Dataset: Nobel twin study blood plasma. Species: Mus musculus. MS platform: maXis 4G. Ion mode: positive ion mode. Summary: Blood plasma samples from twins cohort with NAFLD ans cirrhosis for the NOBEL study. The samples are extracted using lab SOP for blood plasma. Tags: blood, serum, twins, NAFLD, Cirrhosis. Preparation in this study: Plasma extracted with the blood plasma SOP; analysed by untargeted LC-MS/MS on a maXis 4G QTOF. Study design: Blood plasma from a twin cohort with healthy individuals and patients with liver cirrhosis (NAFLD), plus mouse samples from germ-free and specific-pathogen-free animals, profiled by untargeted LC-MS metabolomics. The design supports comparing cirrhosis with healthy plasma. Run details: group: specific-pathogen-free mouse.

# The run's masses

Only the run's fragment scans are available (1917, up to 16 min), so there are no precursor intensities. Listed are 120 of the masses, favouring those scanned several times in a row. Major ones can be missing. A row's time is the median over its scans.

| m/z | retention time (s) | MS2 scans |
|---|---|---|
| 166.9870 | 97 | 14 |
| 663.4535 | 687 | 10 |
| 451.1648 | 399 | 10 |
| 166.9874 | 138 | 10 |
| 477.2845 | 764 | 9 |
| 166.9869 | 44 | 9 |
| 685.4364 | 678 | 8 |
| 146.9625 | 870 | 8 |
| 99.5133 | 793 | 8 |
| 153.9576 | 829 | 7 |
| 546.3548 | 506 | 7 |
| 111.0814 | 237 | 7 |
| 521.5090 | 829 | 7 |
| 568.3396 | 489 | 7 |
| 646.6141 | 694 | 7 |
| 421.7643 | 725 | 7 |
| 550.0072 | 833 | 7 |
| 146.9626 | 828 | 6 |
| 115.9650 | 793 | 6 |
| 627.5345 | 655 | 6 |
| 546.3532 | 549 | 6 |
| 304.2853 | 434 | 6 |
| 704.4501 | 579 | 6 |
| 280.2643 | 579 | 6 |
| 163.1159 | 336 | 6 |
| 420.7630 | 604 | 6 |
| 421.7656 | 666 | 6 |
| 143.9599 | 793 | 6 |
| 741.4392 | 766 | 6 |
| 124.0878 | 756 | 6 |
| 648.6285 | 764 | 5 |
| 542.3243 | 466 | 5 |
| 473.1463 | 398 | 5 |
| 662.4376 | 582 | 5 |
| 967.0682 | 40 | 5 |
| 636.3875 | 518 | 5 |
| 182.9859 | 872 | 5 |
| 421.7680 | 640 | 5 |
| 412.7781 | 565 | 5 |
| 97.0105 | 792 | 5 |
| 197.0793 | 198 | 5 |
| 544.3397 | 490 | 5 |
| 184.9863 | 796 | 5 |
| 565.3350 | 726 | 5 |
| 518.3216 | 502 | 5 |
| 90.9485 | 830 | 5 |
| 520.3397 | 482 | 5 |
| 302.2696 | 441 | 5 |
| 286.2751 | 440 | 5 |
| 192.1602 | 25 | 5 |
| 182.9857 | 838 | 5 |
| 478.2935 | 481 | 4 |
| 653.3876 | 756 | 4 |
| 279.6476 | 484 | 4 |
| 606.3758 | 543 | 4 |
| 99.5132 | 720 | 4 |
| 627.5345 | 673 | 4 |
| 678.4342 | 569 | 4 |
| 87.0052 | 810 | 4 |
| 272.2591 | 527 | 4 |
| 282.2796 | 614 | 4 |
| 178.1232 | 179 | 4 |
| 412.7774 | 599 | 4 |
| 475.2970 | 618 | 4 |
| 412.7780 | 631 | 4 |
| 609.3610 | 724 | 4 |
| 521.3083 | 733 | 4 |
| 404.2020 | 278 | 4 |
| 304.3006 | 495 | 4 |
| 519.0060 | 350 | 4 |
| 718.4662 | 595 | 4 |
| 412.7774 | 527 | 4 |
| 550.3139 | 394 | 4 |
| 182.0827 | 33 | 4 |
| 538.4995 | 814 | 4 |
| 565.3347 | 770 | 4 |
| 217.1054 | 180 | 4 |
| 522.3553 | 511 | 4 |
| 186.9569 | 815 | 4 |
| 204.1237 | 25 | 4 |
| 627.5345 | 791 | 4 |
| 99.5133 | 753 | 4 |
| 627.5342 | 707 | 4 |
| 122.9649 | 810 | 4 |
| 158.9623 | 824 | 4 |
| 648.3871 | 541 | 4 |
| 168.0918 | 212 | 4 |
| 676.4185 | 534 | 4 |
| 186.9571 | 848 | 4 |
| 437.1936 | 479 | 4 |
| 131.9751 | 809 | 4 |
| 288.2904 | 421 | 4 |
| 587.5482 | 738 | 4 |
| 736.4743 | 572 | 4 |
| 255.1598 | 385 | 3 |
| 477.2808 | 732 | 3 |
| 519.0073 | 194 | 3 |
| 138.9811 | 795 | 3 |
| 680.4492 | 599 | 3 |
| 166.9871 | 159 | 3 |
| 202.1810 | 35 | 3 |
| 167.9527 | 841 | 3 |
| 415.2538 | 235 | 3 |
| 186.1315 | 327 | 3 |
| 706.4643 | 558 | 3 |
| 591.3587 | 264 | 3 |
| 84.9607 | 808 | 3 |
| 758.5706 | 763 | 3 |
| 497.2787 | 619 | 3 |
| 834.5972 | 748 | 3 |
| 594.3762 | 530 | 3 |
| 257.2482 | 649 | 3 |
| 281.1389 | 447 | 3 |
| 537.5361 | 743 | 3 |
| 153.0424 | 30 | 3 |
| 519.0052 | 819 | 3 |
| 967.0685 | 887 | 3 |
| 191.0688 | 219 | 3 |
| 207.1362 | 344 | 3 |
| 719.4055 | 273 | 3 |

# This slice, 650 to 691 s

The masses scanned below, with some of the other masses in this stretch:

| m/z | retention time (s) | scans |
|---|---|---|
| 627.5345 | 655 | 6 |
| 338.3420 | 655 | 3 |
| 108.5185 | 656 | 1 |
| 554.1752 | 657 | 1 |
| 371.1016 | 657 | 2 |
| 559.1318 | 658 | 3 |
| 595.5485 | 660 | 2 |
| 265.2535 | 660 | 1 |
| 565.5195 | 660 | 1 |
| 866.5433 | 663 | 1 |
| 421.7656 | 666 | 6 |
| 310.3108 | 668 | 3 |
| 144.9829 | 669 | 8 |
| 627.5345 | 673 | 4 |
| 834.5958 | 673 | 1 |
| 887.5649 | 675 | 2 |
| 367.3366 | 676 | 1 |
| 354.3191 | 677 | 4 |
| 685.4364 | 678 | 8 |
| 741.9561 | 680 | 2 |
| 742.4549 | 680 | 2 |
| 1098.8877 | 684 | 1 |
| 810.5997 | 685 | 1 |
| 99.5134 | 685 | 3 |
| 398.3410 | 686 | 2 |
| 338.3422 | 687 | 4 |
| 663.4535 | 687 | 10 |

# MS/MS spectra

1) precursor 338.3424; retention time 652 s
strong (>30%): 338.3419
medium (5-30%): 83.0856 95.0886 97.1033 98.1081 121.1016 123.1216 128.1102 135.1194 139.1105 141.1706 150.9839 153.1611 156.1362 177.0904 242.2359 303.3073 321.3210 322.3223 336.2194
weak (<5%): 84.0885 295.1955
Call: Best ion formula, uncertain: C22H44NO+.

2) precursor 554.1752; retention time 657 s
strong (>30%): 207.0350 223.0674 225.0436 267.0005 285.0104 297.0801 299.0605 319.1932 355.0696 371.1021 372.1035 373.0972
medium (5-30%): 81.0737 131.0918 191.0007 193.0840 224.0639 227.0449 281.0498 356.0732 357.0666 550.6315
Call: No annotation.

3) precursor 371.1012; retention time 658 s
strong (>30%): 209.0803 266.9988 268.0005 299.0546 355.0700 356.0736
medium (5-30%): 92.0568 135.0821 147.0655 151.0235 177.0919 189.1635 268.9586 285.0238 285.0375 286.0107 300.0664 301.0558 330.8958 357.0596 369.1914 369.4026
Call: Fragments with one fitting formula: 135.0821 C9H11O+.

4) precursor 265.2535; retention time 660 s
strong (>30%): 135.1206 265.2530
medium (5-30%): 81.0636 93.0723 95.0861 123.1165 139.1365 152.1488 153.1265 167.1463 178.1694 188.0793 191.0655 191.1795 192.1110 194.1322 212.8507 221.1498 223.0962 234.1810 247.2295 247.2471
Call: The ion is C18H33O+. This scan alone may not settle the call. Much of the strong signal is not assigned to this ion.

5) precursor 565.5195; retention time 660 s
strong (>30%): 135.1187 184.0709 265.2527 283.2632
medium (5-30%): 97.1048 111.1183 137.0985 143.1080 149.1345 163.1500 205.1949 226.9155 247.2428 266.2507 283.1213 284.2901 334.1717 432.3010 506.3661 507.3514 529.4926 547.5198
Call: Possibly a dimer of the ion at 283.2632. Fragments with one fitting formula: 163.1500 C12H19+, 143.1080 C8H15O2+, 111.1183 C8H15+.

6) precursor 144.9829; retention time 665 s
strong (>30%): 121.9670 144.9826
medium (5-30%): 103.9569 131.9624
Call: Reads as inorganic or metal-containing ion. This scan alone may not settle the call. Estimated probability 0.75.

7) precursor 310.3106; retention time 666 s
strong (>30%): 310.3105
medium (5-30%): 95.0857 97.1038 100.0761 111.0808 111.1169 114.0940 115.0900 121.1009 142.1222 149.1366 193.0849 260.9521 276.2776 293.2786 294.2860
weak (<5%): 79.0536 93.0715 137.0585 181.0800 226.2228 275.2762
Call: Probably FA 20:1 amide, C20H39NO, as [M+H]+.

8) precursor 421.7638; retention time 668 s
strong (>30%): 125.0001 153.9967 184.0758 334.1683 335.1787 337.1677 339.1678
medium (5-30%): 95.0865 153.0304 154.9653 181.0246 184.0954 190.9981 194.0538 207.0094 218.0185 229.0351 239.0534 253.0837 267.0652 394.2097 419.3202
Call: Fragments with one fitting formula: 153.0304 C6H5N2O3+, 95.0865 C7H11+.

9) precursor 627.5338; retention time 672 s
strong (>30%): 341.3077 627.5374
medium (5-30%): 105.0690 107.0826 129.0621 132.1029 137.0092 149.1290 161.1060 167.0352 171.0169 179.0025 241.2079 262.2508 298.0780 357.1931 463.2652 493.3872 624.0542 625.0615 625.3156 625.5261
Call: Best ion formula, uncertain: C41H71O4+. Much of the strong signal is not assigned to this ion.

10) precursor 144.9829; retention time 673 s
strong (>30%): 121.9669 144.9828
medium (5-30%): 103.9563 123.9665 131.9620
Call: Best ion formula, uncertain: C5H2N2NaS+. This scan alone may not settle the call. Much of the strong signal is not assigned to this ion.

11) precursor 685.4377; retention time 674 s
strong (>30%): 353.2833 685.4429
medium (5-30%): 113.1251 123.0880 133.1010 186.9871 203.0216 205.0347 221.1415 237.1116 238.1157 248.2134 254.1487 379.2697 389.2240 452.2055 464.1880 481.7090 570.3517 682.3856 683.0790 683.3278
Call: Best ion formula, uncertain: C42H63NaO4P+. Another ion of the same compound would help confirm this.

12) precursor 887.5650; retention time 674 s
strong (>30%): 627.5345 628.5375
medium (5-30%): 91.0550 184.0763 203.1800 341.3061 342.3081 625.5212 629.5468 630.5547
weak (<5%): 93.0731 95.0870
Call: The ion is C47H84O13P+. Estimated probability 0.99. Class: Glycerophospholipids.
Annotated peaks: 91.0550 C7H7+; 95.0870 C7H11+; 203.1800 C15H23+; 341.3061 C21H41O3+

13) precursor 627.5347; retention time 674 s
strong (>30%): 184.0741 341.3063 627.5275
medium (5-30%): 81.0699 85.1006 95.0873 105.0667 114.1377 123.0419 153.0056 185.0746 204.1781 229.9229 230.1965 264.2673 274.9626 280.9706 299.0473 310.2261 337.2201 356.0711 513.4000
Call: Fragments with one fitting formula: 105.0667 C3H9N2O2+, 81.0699 C6H9+.

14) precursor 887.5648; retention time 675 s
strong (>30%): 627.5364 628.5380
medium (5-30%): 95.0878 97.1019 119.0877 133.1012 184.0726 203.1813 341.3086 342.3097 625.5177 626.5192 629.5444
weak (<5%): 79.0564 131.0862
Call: Ion C47H84O13P+, likely [M+H]+ of C47H83O13P; structure open. Estimated probability 0.95. Class: Glycerophospholipids.
Annotated peaks: 97.1019 C7H13+; 131.0862 C10H11+; 133.1012 C10H13+; 203.1813 C15H23+; 341.3086 C21H41O3+; 627.5364 C41H71O4+

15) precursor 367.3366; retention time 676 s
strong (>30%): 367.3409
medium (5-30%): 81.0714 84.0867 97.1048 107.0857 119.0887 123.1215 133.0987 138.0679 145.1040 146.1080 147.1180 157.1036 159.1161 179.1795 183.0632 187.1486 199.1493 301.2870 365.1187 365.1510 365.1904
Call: Fragments with one fitting formula: 147.1180 C11H15+, 107.0857 C8H11+.

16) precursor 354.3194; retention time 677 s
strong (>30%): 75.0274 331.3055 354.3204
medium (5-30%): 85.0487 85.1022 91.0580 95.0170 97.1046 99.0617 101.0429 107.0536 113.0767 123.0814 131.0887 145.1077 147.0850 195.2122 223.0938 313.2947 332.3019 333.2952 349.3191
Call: Fragments with one fitting formula: 123.0814 C8H11O+, 85.1022 C6H13+.

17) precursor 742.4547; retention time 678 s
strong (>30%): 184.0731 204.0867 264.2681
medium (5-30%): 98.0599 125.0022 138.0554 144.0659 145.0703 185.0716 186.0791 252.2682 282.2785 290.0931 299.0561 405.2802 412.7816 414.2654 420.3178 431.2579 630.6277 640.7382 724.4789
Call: Fragments with one fitting formula: 144.0659 C6H10NO3+.

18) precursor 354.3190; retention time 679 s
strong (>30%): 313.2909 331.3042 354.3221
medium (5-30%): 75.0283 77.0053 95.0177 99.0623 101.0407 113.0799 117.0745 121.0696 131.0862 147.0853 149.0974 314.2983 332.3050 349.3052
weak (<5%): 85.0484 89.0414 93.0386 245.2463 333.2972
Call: Fragments with one fitting formula: 149.0974 C10H13O+, 131.0862 C10H11+.

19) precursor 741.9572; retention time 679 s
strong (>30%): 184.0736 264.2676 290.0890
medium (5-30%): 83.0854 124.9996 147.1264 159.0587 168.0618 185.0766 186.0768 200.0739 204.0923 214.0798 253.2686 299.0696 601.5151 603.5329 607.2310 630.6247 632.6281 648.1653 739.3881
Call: Fragments with one fitting formula: 83.0854 C6H11+.

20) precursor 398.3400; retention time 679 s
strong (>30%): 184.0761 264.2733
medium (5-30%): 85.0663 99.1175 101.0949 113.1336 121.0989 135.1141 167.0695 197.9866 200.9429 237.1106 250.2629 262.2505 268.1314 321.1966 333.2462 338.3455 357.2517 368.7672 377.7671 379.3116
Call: Fragments with one fitting formula: 113.1336 C8H17+, 99.1175 C7H15+.

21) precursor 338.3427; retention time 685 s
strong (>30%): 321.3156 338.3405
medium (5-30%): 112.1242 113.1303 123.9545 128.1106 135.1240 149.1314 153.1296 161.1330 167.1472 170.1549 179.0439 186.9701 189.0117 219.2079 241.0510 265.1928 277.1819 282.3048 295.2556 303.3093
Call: Not annotated.

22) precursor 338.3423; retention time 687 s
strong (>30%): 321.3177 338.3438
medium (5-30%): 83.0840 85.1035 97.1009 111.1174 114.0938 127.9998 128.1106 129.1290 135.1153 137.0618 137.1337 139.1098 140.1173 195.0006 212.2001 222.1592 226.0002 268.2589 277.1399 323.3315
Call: The ion is C22H44NO+.

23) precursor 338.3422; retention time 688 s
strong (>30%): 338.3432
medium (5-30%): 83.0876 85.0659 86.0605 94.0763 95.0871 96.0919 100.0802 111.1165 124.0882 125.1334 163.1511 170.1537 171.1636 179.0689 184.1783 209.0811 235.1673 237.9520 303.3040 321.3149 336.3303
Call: Best ion formula, uncertain: C22H44NO+.

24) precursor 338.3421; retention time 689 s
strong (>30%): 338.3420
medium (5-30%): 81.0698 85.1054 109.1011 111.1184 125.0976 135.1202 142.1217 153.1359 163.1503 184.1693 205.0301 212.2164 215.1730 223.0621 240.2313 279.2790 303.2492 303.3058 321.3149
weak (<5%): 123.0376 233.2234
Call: Best ion formula, uncertain: C22H44NO+.

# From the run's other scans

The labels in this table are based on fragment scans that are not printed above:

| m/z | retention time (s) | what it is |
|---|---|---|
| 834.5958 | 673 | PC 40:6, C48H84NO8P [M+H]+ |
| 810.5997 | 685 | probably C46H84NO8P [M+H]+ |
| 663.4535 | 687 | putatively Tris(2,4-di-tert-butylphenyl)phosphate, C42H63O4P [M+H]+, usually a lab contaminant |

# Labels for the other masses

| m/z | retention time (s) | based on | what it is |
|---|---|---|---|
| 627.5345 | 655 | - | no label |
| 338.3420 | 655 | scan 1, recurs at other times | tentatively C22H44NO+ (perhaps background, or a peak's tail) |
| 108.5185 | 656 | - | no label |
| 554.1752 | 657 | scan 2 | no label |
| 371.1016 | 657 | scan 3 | no label |
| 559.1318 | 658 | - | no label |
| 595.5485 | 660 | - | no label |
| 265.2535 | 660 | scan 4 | probably C18H33O+ (the spectrum may be mixed) |
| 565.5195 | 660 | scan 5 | no label |
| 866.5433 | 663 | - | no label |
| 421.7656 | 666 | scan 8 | no label |
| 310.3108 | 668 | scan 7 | likely FA 20:1 amide, C20H39NO [M+H]+ |
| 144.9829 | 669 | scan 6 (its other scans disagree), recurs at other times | probably an inorganic or metal-containing ion (perhaps background, or a peak's tail) |
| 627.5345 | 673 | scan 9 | tentatively C41H71O4+ (the spectrum may be mixed) |
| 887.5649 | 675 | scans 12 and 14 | probably C47H83O13P [M+H]+ |
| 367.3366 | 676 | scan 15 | no label |
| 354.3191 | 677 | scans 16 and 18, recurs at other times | no label (perhaps background, or a peak's tail) |
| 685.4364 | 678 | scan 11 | tentatively C42H63NaO4P+ |
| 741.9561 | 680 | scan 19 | no label |
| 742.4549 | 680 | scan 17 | no label |
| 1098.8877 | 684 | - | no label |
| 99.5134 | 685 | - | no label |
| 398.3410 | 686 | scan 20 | no label |
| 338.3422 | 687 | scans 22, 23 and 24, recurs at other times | probably C22H44NO+ (perhaps background, or a peak's tail) |